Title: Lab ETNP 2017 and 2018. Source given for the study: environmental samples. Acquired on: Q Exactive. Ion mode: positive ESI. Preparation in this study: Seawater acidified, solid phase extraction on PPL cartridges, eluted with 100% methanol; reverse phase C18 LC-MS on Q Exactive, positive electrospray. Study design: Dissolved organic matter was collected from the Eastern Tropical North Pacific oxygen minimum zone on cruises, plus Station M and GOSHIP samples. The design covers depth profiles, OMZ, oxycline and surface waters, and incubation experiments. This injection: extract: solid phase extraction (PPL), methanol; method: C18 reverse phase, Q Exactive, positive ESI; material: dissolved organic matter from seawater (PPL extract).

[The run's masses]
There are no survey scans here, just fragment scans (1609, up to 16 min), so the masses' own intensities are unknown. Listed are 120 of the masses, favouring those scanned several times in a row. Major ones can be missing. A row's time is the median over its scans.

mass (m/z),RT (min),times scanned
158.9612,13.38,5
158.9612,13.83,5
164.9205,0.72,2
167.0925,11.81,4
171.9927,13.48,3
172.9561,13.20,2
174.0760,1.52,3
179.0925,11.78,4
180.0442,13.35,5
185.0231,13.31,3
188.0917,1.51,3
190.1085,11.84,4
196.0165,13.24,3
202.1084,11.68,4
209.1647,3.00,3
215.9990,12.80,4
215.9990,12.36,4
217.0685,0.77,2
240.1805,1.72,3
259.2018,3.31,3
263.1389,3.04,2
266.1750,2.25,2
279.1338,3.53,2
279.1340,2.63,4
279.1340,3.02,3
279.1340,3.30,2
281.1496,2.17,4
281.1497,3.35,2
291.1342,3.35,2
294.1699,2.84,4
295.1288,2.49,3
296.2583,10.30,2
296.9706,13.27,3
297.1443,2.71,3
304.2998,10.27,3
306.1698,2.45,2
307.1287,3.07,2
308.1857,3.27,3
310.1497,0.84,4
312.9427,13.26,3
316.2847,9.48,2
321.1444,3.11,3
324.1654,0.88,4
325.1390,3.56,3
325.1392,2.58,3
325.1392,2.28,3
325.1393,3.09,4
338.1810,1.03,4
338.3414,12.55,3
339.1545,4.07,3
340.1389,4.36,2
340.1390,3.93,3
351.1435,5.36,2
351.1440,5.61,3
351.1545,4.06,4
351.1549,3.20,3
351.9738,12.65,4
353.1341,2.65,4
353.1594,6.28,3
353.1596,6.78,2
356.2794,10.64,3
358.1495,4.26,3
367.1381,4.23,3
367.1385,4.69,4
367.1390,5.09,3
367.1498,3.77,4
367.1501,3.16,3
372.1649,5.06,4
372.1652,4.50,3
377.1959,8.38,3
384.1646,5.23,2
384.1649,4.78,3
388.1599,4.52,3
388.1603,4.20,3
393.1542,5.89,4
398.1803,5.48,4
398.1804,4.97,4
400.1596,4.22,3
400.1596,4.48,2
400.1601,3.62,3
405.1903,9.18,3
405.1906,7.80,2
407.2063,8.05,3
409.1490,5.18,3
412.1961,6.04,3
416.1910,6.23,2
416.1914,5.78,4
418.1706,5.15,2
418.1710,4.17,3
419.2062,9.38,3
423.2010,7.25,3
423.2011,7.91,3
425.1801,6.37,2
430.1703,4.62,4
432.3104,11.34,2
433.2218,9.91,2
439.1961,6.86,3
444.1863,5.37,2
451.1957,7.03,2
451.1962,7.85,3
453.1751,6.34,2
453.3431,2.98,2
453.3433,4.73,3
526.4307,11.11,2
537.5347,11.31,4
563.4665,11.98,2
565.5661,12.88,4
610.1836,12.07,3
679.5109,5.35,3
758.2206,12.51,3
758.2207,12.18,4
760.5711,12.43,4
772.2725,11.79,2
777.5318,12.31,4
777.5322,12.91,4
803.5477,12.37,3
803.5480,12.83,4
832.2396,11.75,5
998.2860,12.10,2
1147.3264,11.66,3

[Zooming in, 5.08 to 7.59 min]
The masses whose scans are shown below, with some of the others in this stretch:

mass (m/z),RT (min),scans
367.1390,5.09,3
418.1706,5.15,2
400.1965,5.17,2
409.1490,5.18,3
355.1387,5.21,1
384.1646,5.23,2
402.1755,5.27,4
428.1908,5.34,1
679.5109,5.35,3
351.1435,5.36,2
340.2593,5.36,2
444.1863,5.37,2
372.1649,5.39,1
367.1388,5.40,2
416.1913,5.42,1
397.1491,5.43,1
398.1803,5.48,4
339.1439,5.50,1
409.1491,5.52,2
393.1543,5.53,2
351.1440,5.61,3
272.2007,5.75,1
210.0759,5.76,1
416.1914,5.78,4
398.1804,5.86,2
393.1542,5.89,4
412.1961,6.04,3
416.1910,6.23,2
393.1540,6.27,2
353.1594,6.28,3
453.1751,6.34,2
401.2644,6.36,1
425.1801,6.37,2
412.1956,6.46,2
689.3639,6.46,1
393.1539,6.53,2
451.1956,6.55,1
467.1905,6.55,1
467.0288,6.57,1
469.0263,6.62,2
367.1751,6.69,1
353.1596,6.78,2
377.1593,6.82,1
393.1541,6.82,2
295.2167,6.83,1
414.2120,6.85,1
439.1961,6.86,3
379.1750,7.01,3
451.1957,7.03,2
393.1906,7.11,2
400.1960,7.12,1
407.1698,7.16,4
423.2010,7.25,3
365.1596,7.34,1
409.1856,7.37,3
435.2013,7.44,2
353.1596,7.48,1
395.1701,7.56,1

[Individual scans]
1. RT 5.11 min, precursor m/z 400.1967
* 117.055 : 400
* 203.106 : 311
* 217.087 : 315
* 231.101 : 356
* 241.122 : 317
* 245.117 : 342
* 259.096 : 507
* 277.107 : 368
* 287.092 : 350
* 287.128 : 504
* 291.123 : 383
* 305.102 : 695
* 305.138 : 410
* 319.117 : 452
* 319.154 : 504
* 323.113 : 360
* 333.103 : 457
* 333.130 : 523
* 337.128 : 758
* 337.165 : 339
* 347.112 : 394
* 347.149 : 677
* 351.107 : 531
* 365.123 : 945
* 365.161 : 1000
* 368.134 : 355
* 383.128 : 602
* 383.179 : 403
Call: Likely formula C19H26O8 ([M+NH4]+, ion C19H30NO8+). Confidence 0.97.
Annotated peaks: 117.055 C5H9O3+; 203.106 C13H15O2+; 241.122 C16H17O2+; 287.092 C16H15O5+; 287.128 C17H19O4+; 291.123 C16H19O5+; 305.102 C16H17O6+; 305.138 C17H21O5+; 319.117 C17H19O6+; 319.154 C18H23O5+; 323.113 C16H19O7+; 337.128 C17H21O7+; 337.165 C18H25O6+ loss of CH5NO2; 347.149 C19H23O6+ loss of 2 H2O + NH3; 365.161 C19H25O7+ loss of H2O + NH3

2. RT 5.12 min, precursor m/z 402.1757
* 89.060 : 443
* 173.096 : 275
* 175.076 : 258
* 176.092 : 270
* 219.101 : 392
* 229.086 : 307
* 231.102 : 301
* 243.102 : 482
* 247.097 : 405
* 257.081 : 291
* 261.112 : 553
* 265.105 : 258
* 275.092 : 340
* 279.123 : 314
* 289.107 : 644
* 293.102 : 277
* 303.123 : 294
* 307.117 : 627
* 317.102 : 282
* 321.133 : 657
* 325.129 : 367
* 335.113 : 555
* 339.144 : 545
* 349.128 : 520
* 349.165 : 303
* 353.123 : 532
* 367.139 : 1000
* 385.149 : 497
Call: The ion is C18H28NO9+. Confidence 1.00.
Annotated peaks: 89.060 C4H9O2+; 173.096 C12H13O+; 175.076 C11H11O2+; 176.092 C7H14NO4+; 219.101 C13H15O3+; 243.102 C15H15O3+; 257.081 C15H13O4+; 261.112 C15H17O4+; 275.092 C15H15O5+; 279.123 C15H19O5+; 289.107 C16H17O5+; 293.102 C15H17O6+; 303.123 C17H19O5+; 307.117 C16H19O6+; 317.102 C17H17O6+; 321.133 C17H21O6+; 325.129 C16H21O7+ loss of C2H7NO2; 335.113 C17H19O7+; 339.144 C17H23O7+ loss of CH5NO2; 349.128 C18H21O7+ loss of 2 H2O + NH3; 353.123 C17H21O8+; 367.139 C18H23O8+ loss of H2O + NH3; 385.149 C18H25O9+ loss of NH3

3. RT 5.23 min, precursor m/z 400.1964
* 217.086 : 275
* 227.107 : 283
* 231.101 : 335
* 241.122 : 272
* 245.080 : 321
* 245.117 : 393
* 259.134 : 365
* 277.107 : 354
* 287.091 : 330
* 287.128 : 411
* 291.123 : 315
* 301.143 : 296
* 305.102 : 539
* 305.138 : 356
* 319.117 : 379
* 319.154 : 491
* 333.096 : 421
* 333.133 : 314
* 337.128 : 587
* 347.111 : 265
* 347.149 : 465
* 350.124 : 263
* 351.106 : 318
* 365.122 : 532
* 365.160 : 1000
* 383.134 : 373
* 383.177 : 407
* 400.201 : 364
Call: Likely formula C19H26O8 ([M+NH4]+, ion C19H30NO8+). Confidence 0.97.
Annotated peaks: 217.086 C13H13O3+; 241.122 C16H17O2+; 287.091 C16H15O5+; 287.128 C17H19O4+; 291.123 C16H19O5+; 301.143 C18H21O4+; 305.102 C16H17O6+; 305.138 C17H21O5+; 319.117 C17H19O6+; 319.154 C18H23O5+; 333.133 C18H21O6+; 337.128 C17H21O7+; 347.149 C19H23O6+ loss of 2 H2O + NH3; 365.160 C19H25O7+ loss of H2O + NH3; 400.201 precursor

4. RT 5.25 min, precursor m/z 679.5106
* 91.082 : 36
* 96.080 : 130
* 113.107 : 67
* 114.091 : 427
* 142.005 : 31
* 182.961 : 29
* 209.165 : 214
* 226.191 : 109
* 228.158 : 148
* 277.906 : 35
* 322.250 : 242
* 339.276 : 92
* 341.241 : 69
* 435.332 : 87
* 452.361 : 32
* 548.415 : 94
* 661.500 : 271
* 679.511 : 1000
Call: The ion is C36H67N6O6+. Confidence 0.90.
Annotated peaks: 96.080 C6H10N+; 113.107 C6H13N2+; 114.091 C6H12NO+; 209.165 C12H21N2O+; 226.191 C12H24N3O+; 322.250 C18H32N3O2+; 339.276 C18H35N4O2+; 341.241 C16H31N5O3+•; 435.332 C24H43N4O3+; 548.415 C30H54N5O4+; 661.500 C36H65N6O5+ loss of H2O; 679.511 precursor

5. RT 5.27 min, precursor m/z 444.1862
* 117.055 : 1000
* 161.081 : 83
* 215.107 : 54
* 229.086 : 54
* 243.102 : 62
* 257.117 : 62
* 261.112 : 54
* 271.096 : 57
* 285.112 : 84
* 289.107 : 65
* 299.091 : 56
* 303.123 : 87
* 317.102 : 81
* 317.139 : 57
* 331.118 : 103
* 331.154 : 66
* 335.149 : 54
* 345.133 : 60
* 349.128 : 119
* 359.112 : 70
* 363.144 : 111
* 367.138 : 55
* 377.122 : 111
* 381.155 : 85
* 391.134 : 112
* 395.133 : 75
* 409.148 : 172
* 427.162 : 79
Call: Likely formula C20H26O10 ([M+NH4]+, ion C20H30NO10+). Confidence 0.98.
Annotated peaks: 117.055 C5H9O3+; 161.081 C7H13O4+; 215.107 C14H15O2+; 229.086 C14H13O3+; 243.102 C15H15O3+; 261.112 C15H17O4+; 285.112 C17H17O4+; 299.091 C17H15O5+; 303.123 C17H19O5+; 317.102 C17H17O6+; 317.139 C18H21O5+; 331.118 C18H19O6+; 331.154 C19H23O5+; 335.149 C18H23O6+; 345.133 C19H21O6+; 349.128 C18H21O7+; 359.112 C19H19O7+; 363.144 C19H23O7+; 367.138 C18H23O8+ loss of C2H7NO2; 377.122 C19H21O8+; 381.155 C19H25O8+ loss of CH5NO2; 395.133 C19H23O9+

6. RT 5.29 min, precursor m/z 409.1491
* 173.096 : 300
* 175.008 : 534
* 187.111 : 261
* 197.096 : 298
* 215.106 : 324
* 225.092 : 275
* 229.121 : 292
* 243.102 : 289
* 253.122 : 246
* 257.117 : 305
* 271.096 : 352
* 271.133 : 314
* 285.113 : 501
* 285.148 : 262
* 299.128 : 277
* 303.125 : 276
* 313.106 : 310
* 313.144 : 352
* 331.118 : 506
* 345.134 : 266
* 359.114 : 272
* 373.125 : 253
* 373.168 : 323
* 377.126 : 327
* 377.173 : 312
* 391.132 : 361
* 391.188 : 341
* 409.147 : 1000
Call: The ion is C20H25O9+. Confidence 1.00.
Annotated peaks: 173.096 C12H13O+; 187.111 C13H15O+; 197.096 C14H13O+; 215.106 C14H15O2+; 243.102 C15H15O3+; 253.122 C17H17O2+; 257.117 C16H17O3+; 271.096 C16H15O4+; 271.133 C17H19O3+; 285.113 C17H17O4+; 285.148 C18H21O3+; 299.128 C18H19O4+; 313.106 C18H17O5+; 313.144 C19H21O4+ loss of CH4O5; 331.118 C18H19O6+ loss of C2H6O3; 345.134 C19H21O6+ loss of CH2O2 + H2O; 359.114 C19H19O7+; 409.147 precursor

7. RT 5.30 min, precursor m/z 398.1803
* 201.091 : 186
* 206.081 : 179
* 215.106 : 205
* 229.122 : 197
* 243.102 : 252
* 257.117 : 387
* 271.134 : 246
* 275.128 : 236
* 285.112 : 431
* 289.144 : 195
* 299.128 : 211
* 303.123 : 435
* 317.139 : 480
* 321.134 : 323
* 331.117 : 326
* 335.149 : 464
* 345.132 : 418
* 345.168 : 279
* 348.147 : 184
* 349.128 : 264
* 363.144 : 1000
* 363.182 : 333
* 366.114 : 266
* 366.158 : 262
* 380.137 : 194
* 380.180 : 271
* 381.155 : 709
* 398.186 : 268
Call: Likely formula C19H24O8 ([M+NH4]+, ion C19H28NO8+). Confidence 0.94.
Annotated peaks: 201.091 C13H13O2+; 206.081 C11H12NO3+; 215.106 C14H15O2+; 229.122 C15H17O2+; 257.117 C16H17O3+; 275.128 C16H19O4+; 285.112 C17H17O4+; 289.144 C17H21O4+; 299.128 C18H19O4+; 303.123 C17H19O5+; 317.139 C18H21O5+; 321.134 C17H21O6+ loss of C2H7NO2; 331.117 C18H19O6+; 335.149 C18H23O6+ loss of CH5NO2; 345.132 C19H21O6+ loss of 2 H2O + NH3; 349.128 C18H21O7+; 363.144 C19H23O7+ loss of H2O + NH3; 381.155 C19H25O8+ loss of NH3; 398.186 precursor

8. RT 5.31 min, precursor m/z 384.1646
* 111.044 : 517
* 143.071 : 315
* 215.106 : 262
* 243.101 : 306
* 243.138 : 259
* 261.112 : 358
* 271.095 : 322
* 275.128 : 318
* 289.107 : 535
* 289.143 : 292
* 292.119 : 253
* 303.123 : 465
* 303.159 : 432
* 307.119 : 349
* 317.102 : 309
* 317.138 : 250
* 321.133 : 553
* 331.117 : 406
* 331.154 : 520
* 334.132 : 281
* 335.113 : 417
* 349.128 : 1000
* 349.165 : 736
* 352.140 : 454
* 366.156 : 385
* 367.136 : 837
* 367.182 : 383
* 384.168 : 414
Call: The ion is C18H26NO8+. Confidence 1.00.
Annotated peaks: 111.044 C6H7O2+; 143.071 C7H11O3+; 215.106 C14H15O2+; 243.101 C15H15O3+; 243.138 C16H19O2+; 261.112 C15H17O4+; 275.128 C16H19O4+; 289.107 C16H17O5+; 289.143 C17H21O4+ loss of CH5NO4; 292.119 C15H18NO5+ loss of C3H8O3; 303.123 C17H19O5+; 317.102 C17H17O6+; 321.133 C17H21O6+ loss of CH5NO2; 331.117 C18H19O6+ loss of 2 H2O + NH3; 335.113 C17H19O7+; 349.128 C18H21O7+ loss of H2O + NH3; 352.140 C17H22NO7+ loss of CH4O; 366.156 C18H24NO7+ loss of H2O; 384.168 precursor

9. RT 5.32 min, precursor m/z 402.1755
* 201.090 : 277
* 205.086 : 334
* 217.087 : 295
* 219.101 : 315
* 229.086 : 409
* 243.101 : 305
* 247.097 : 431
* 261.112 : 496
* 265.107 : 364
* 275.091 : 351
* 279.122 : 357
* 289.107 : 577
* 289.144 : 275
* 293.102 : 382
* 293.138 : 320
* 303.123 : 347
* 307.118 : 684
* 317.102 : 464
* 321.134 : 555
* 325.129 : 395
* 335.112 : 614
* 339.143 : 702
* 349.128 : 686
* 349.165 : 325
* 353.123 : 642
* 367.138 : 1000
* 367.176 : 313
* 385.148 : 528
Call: Likely formula C18H24O9 ([M+NH4]+, ion C18H28NO9+). Confidence 0.97.
Annotated peaks: 201.090 C13H13O2+; 205.086 C12H13O3+; 217.087 C13H13O3+; 219.101 C13H15O3+; 243.101 C15H15O3+; 261.112 C15H17O4+; 265.107 C14H17O5+; 275.091 C15H15O5+; 279.122 C15H19O5+; 289.107 C16H17O5+; 289.144 C17H21O4+; 293.102 C15H17O6+; 293.138 C16H21O5+; 303.123 C17H19O5+; 307.118 C16H19O6+; 317.102 C17H17O6+; 321.134 C17H21O6+; 325.129 C16H21O7+ loss of C2H7NO2; 335.112 C17H19O7+; 339.143 C17H23O7+ loss of CH5NO2; 349.128 C18H21O7+ loss of 2 H2O + NH3; 353.123 C17H21O8+; 367.138 C18H23O8+ loss of H2O + NH3; 385.148 C18H25O9+ loss of NH3

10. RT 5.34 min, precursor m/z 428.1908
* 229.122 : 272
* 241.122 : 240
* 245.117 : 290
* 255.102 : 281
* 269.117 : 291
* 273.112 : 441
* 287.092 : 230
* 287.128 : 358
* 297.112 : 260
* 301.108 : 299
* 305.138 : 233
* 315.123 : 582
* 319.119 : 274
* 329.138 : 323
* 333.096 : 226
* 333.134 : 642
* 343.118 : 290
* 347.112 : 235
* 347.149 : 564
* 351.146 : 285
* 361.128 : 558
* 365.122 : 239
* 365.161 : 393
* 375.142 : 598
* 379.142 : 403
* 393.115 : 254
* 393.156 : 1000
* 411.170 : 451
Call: Likely formula C20H26O9 ([M+NH4]+, ion C20H30NO9+). Confidence 0.97.
Annotated peaks: 229.122 C15H17O2+; 245.117 C15H17O3+; 269.117 C17H17O3+; 287.128 C17H19O4+; 297.112 C18H17O4+; 301.108 C17H17O5+; 305.138 C17H21O5+; 315.123 C18H19O5+; 319.119 C17H19O6+; 329.138 C19H21O5+; 333.096 C17H17O7+; 333.134 C18H21O6+; 343.118 C19H19O6+; 347.112 C18H19O7+; 347.149 C19H23O6+; 361.128 C19H21O7+; 365.122 C18H21O8+; 365.161 C19H25O7+ loss of CH5NO2; 393.156 C20H25O8+ loss of H2O + NH3

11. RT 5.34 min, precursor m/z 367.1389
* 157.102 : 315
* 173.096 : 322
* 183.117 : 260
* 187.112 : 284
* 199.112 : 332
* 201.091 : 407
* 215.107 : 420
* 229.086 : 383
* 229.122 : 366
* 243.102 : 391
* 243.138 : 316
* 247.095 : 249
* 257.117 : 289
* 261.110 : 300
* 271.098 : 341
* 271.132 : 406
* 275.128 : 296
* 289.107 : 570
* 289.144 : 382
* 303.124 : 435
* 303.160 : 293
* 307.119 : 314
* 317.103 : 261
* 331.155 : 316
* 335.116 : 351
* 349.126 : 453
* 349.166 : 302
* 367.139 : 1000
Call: Likely formula C18H22O8 ([M+H]+, ion C18H23O8+). Confidence 0.93.
Annotated peaks: 157.102 C12H13+; 173.096 C12H13O+; 183.117 C14H15+; 187.112 C13H15O+; 199.112 C14H15O+; 201.091 C13H13O2+; 215.107 C14H15O2+; 229.086 C14H13O3+; 229.122 C15H17O2+; 243.102 C15H15O3+; 243.138 C16H19O2+; 257.117 C16H17O3+; 271.132 C17H19O3+ loss of CH4O5; 275.128 C16H19O4+ loss of C2H4O4; 289.107 C16H17O5+ loss of C2H6O3; 289.144 C17H21O4+ loss of CH2O4; 303.124 C17H19O5+ loss of CH2O2 + H2O; 367.139 precursor

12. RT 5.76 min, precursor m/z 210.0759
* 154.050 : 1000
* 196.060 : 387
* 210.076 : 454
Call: Likely formula C10H11NO4 ([M+H]+, ion C10H12NO4+). Confidence 0.78.
Annotated peaks: 154.050 C7H8NO3+ loss of C3H4O; 196.060 C9H10NO4+ loss of CH2; 210.076 precursor

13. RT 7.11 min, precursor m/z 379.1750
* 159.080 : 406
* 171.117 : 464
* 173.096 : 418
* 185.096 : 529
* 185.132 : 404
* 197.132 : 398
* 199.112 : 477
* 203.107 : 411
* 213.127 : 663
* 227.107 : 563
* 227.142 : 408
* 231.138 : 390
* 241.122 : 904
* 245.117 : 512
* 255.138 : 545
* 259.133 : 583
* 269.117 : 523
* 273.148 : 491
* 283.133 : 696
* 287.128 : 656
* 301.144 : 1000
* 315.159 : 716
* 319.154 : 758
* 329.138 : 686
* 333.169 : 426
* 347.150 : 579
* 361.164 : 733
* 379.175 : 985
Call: Likely formula C20H26O7 ([M+H]+, ion C20H27O7+). Confidence 0.88.
Annotated peaks: 159.080 C11H11O+; 171.117 C13H15+; 173.096 C12H13O+; 185.096 C13H13O+; 185.132 C14H17+; 197.132 C15H17+; 199.112 C14H15O+; 203.107 C13H15O2+; 213.127 C15H17O+; 227.107 C15H15O2+; 231.138 C15H19O2+; 241.122 C16H17O2+; 245.117 C15H17O3+; 255.138 C17H19O2+; 259.133 C16H19O3+; 269.117 C17H17O3+; 273.148 C17H21O3+; 283.133 C18H19O3+; 287.128 C17H19O4+ loss of C3H8O3; 301.144 C18H21O4+ loss of C2H6O3; 315.159 C19H23O4+ loss of CH2O2 + H2O; 319.154 C18H23O5+ loss of C2H4O2; 329.138 C19H21O5+; 333.169 C19H25O5+ loss of CH2O2; 347.150 C19H23O6+ loss of CH4O; 361.164 C20H25O6+ loss of H2O; 379.175 precursor

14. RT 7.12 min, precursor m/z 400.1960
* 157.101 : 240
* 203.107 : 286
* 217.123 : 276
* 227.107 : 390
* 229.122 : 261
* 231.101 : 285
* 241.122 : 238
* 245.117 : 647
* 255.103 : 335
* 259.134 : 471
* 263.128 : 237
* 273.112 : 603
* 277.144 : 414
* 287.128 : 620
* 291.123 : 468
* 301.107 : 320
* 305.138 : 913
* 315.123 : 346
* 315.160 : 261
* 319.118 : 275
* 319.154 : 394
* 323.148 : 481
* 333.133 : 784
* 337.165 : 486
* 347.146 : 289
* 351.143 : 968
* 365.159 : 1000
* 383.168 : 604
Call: Likely formula C19H26O8 ([M+NH4]+, ion C19H30NO8+). Confidence 0.98.
Annotated peaks: 157.101 C12H13+; 203.107 C13H15O2+; 217.123 C14H17O2+; 241.122 C16H17O2+; 259.134 C16H19O3+; 263.128 C15H19O4+; 273.112 C16H17O4+; 277.144 C16H21O4+; 287.128 C17H19O4+; 291.123 C16H19O5+; 301.107 C17H17O5+; 305.138 C17H21O5+; 315.123 C18H19O5+; 319.118 C17H19O6+; 319.154 C18H23O5+; 323.148 C17H23O6+ loss of C2H7NO2; 333.133 C18H21O6+; 337.165 C18H25O6+ loss of CH5NO2; 351.143 C18H23O7+; 365.159 C19H25O7+ loss of H2O + NH3

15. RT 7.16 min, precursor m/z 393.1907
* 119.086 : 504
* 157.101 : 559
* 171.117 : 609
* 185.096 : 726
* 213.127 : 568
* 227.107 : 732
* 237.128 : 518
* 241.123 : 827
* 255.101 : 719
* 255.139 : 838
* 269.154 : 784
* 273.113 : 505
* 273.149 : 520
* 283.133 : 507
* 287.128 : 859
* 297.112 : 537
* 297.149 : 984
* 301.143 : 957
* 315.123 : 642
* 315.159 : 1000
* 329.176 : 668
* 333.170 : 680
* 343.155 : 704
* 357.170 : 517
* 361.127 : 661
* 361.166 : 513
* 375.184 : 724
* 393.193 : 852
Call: Likely formula C21H28O7 ([M+H]+, ion C21H29O7+). Confidence 0.89.
Annotated peaks: 119.086 C9H11+; 157.101 C12H13+; 171.117 C13H15+; 185.096 C13H13O+; 213.127 C15H17O+; 227.107 C15H15O2+; 241.123 C16H17O2+; 255.139 C17H19O2+; 269.154 C18H21O2+; 273.113 C16H17O4+; 273.149 C17H21O3+; 283.133 C18H19O3+; 287.128 C17H19O4+; 297.112 C18H17O4+; 297.149 C19H21O3+; 301.143 C18H21O4+ loss of C3H8O3; 315.123 C18H19O5+; 315.159 C19H23O4+ loss of C2H6O3; 329.176 C20H25O4+ loss of CH2O2 + H2O; 333.170 C19H25O5+ loss of C2H4O2; 343.155 C20H23O5+; 357.170 C21H25O5+ loss of 2 H2O; 361.166 C20H25O6+ loss of CH4O; 393.193 precursor

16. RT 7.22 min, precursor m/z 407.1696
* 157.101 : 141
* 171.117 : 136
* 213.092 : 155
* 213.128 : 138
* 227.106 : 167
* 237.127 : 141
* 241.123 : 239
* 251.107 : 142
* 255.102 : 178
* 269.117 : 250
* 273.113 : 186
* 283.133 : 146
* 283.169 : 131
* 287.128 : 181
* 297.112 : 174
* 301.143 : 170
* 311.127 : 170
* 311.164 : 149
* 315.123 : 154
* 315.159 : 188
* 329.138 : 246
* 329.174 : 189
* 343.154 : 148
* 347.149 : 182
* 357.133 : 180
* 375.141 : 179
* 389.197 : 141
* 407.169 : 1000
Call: Likely formula C21H26O8 ([M+H]+, ion C21H27O8+). Confidence 0.85.
Annotated peaks: 157.101 C12H13+; 171.117 C13H15+; 213.128 C15H17O+; 227.106 C15H15O2+; 237.127 C17H17O+; 241.123 C16H17O2+; 255.102 C16H15O3+; 269.117 C17H17O3+; 273.113 C16H17O4+; 283.133 C18H19O3+; 283.169 C19H23O2+; 287.128 C17H19O4+; 297.112 C18H17O4+; 301.143 C18H21O4+; 311.127 C19H19O4+; 311.164 C20H23O3+ loss of CH4O5; 315.123 C18H19O5+ loss of C3H8O3; 315.159 C19H23O4+ loss of C2H4O4; 329.138 C19H21O5+ loss of C2H6O3; 329.174 C20H25O4+ loss of CH2O4; 343.154 C20H23O5+ loss of CH2O2 + H2O; 347.149 C19H23O6+ loss of C2H4O2; 357.133 C20H21O6+; 407.169 precursor

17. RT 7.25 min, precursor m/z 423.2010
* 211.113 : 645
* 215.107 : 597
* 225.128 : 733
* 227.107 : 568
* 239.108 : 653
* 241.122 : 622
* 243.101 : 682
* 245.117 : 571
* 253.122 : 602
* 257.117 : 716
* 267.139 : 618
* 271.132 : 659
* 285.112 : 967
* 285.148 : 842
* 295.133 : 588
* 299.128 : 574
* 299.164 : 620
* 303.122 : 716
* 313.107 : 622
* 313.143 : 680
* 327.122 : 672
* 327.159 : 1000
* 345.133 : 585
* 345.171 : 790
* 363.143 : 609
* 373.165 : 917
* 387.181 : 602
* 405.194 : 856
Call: Likely formula C22H30O8 ([M+H]+, ion C22H31O8+). Confidence 0.91.
Annotated peaks: 215.107 C14H15O2+; 225.128 C16H17O+; 227.107 C15H15O2+; 241.122 C16H17O2+; 243.101 C15H15O3+; 245.117 C15H17O3+; 257.117 C16H17O3+; 271.132 C17H19O3+; 285.148 C18H21O3+; 295.133 C19H19O3+; 299.164 C19H23O3+; 303.122 C17H19O5+; 313.143 C19H21O4+; 327.122 C19H19O5+; 327.159 C20H23O4+; 345.133 C19H21O6+; 345.171 C20H25O5+ loss of C2H6O3; 363.143 C19H23O7+ loss of C3H8O; 373.165 C21H25O6+; 387.181 C22H27O6+ loss of 2 H2O

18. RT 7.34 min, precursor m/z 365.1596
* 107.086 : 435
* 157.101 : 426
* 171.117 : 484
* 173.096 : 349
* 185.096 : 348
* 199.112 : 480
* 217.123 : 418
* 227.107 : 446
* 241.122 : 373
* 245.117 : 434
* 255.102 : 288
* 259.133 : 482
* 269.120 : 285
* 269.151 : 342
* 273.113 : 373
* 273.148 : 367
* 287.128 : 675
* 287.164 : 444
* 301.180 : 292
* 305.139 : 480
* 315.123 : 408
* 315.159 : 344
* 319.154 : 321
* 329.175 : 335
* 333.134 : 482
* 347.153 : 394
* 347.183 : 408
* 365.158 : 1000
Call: Likely formula C19H24O7 ([M+H]+, ion C19H25O7+). Confidence 0.73.
Annotated peaks: 107.086 C8H11+; 157.101 C12H13+; 171.117 C13H15+; 173.096 C12H13O+; 185.096 C13H13O+; 199.112 C14H15O+; 217.123 C14H17O2+; 227.107 C15H15O2+; 241.122 C16H17O2+; 245.117 C15H17O3+; 255.102 C16H15O3+; 259.133 C16H19O3+; 273.113 C16H17O4+ loss of C3H8O3; 273.148 C17H21O3+ loss of C2H4O4; 287.128 C17H19O4+ loss of C2H6O3; 287.164 C18H23O3+ loss of CH2O4; 305.139 C17H21O5+ loss of C2H4O2; 315.123 C18H19O5+; 319.154 C18H23O5+ loss of CH2O2; 333.134 C18H21O6+ loss of CH4O; 365.158 precursor

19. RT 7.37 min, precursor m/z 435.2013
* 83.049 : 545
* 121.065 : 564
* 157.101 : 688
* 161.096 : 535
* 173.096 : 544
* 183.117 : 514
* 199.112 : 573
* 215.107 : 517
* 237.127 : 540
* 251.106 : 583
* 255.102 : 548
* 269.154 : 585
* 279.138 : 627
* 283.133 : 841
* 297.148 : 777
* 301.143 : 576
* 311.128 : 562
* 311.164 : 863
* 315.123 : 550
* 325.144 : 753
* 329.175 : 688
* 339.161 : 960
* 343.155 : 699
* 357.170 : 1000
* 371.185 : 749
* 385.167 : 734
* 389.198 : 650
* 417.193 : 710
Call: Likely formula C23H30O8 ([M+H]+, ion C23H31O8+). Confidence 0.93.
Annotated peaks: 83.049 C5H7O+; 121.065 C8H9O+; 157.101 C12H13+; 161.096 C11H13O+; 173.096 C12H13O+; 183.117 C14H15+; 199.112 C14H15O+; 215.107 C14H15O2+; 237.127 C17H17O+; 255.102 C16H15O3+; 269.154 C18H21O2+; 283.133 C18H19O3+; 297.148 C19H21O3+; 301.143 C18H21O4+; 311.164 C20H23O3+; 315.123 C18H19O5+; 325.144 C20H21O4+; 329.175 C20H25O4+; 343.155 C20H23O5+ loss of C3H8O3; 357.170 C21H25O5+ loss of C2H6O3; 371.185 C22H27O5+ loss of CH2O2 + H2O

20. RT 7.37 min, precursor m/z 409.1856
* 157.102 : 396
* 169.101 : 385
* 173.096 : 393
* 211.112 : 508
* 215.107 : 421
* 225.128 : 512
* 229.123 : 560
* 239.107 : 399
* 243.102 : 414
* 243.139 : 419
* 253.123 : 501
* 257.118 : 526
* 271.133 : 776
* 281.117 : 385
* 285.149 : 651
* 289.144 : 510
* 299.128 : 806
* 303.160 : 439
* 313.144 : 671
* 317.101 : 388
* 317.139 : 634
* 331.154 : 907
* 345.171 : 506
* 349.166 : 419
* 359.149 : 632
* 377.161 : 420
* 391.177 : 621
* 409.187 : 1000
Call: Likely formula C21H28O8 ([M+H]+, ion C21H29O8+). Confidence 0.97.
Annotated peaks: 157.102 C12H13+; 169.101 C13H13+; 173.096 C12H13O+; 211.112 C15H15O+; 215.107 C14H15O2+; 243.102 C15H15O3+; 243.139 C16H19O2+; 257.118 C16H17O3+; 271.133 C17H19O3+; 281.117 C18H17O3+; 285.149 C18H21O3+; 289.144 C17H21O4+; 299.128 C18H19O4+; 303.160 C18H23O4+; 313.144 C19H21O4+; 317.139 C18H21O5+ loss of C3H8O3; 331.154 C19H23O5+ loss of C2H6O3; 359.149 C20H23O6+; 377.161 C20H25O7+ loss of CH4O; 409.187 precursor

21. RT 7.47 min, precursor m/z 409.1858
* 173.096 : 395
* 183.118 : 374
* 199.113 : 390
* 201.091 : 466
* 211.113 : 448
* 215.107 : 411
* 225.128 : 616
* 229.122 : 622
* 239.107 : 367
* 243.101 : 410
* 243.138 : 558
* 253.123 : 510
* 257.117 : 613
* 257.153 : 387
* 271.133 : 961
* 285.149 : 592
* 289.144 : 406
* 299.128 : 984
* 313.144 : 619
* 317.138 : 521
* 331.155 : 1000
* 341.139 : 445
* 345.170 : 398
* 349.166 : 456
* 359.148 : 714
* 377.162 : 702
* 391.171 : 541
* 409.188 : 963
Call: Likely formula C21H28O8 ([M+H]+, ion C21H29O8+). Confidence 0.97.
Annotated peaks: 173.096 C12H13O+; 183.118 C14H15+; 201.091 C13H13O2+; 211.113 C15H15O+; 215.107 C14H15O2+; 225.128 C16H17O+; 229.122 C15H17O2+; 243.101 C15H15O3+; 243.138 C16H19O2+; 257.117 C16H17O3+; 257.153 C17H21O2+; 271.133 C17H19O3+; 285.149 C18H21O3+; 289.144 C17H21O4+; 299.128 C18H19O4+; 313.144 C19H21O4+; 317.138 C18H21O5+ loss of C3H8O3; 331.155 C19H23O5+ loss of C2H6O3; 341.139 C20H21O5+; 345.170 C20H25O5+ loss of CH2O2 + H2O; 359.148 C20H23O6+; 409.188 precursor

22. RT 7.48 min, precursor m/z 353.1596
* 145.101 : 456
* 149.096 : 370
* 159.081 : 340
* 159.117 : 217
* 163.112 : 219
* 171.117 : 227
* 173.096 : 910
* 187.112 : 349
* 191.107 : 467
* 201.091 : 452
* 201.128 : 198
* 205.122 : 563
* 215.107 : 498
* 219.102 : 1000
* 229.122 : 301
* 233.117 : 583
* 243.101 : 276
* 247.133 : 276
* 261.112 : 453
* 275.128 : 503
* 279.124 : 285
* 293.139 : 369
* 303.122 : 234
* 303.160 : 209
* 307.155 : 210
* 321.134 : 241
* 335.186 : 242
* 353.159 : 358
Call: Likely formula C18H24O7 ([M+H]+, ion C18H25O7+). Confidence 0.88.
Annotated peaks: 145.101 C11H13+; 149.096 C10H13O+; 159.081 C11H11O+; 159.117 C12H15+; 163.112 C11H15O+; 171.117 C13H15+; 173.096 C12H13O+; 187.112 C13H15O+; 191.107 C12H15O2+; 201.091 C13H13O2+; 201.128 C14H17O+; 205.122 C13H17O2+; 215.107 C14H15O2+; 219.102 C13H15O3+; 229.122 C15H17O2+; 233.117 C14H17O3+; 243.101 C15H15O3+; 247.133 C15H19O3+; 261.112 C15H17O4+ loss of C3H8O3; 275.128 C16H19O4+ loss of C2H6O3; 279.124 C15H19O5+ loss of C3H6O2; 293.139 C16H21O5+ loss of C2H4O2; 303.122 C17H19O5+; 307.155 C17H23O5+ loss of CH2O2; 353.159 precursor

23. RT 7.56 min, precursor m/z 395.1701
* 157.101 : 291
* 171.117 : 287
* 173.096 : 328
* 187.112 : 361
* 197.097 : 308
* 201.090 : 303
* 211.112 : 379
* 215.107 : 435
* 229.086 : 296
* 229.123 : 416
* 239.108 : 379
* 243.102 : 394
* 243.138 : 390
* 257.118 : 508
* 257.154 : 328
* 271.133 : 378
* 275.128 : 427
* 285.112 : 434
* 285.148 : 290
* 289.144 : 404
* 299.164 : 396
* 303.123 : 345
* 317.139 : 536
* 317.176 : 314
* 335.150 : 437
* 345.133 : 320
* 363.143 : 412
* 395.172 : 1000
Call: Likely formula C20H26O8 ([M+H]+, ion C20H27O8+). Confidence 0.95.
Annotated peaks: 157.101 C12H13+; 171.117 C13H15+; 173.096 C12H13O+; 187.112 C13H15O+; 197.097 C14H13O+; 201.090 C13H13O2+; 211.112 C15H15O+; 215.107 C14H15O2+; 229.086 C14H13O3+; 229.123 C15H17O2+; 243.102 C15H15O3+; 243.138 C16H19O2+; 257.154 C17H21O2+; 271.133 C17H19O3+; 275.128 C16H19O4+; 285.112 C17H17O4+; 285.148 C18H21O3+; 289.144 C17H21O4+; 299.164 C19H23O3+ loss of CH4O5; 303.123 C17H19O5+ loss of C3H8O3; 317.139 C18H21O5+ loss of C2H6O3; 317.176 C19H25O4+ loss of CH2O4; 335.150 C18H23O6+ loss of C2H4O2; 345.133 C19H21O6+; 363.143 C19H23O7+ loss of CH4O; 395.172 precursor

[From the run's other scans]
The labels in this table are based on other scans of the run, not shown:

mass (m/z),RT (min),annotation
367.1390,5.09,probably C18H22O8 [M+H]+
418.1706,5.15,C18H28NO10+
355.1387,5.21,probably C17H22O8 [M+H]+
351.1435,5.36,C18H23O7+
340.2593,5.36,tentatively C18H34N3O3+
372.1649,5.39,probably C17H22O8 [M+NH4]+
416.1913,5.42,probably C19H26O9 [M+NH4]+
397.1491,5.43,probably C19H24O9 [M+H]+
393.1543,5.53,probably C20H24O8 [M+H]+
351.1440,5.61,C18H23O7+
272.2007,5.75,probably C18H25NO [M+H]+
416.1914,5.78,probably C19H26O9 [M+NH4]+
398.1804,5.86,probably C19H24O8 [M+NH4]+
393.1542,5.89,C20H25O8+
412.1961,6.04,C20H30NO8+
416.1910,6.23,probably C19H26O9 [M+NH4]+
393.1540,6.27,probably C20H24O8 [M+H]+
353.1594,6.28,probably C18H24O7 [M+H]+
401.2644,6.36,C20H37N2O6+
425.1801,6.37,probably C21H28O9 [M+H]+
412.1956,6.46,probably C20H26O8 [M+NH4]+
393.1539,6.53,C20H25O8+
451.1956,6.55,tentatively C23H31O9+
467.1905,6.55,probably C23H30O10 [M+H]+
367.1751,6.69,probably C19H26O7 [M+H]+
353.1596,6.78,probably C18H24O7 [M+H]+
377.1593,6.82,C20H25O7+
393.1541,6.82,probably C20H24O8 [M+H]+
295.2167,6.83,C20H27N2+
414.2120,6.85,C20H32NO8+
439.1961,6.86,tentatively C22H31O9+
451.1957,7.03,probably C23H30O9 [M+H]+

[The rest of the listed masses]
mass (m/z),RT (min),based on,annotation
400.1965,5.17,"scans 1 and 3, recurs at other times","probably C19H26O8 [M+NH4]+ (perhaps background, or a peak's tail)"
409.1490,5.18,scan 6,C20H25O9+
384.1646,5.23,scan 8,C18H26NO8+
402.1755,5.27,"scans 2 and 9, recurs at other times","probably C18H24O9 [M+NH4]+ (perhaps background, or a peak's tail)"
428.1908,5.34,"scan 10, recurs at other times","probably C20H26O9 [M+NH4]+ (perhaps background, or a peak's tail)"
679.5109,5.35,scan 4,C36H67N6O6+
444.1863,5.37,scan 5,probably C20H26O10 [M+NH4]+
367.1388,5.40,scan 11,probably C18H22O8 [M+H]+
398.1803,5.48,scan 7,probably C19H24O8 [M+NH4]+
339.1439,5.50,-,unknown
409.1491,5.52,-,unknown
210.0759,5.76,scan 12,probably C10H11NO4 [M+H]+
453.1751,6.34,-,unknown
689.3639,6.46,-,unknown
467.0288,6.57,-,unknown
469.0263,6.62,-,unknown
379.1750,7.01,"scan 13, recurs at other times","probably C20H26O7 [M+H]+ (perhaps background, or a peak's tail)"
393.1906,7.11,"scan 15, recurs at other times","probably C21H28O7 [M+H]+ (perhaps background, or a peak's tail)"
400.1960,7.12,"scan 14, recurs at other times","probably C19H26O8 [M+NH4]+ (perhaps background, or a peak's tail)"
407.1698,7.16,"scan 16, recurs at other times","probably C21H26O8 [M+H]+ (perhaps background, or a peak's tail)"
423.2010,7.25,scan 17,probably C22H30O8 [M+H]+
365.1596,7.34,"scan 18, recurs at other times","probably C19H24O7 [M+H]+ (perhaps background, or a peak's tail)"
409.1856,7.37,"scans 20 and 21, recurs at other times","probably C21H28O8 [M+H]+ (perhaps background, or a peak's tail)"
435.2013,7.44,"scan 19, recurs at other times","probably C23H30O8 [M+H]+ (perhaps background, or a peak's tail)"
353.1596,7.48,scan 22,probably C18H24O7 [M+H]+
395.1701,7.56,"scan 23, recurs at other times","probably C20H26O8 [M+H]+ (perhaps background, or a peak's tail)"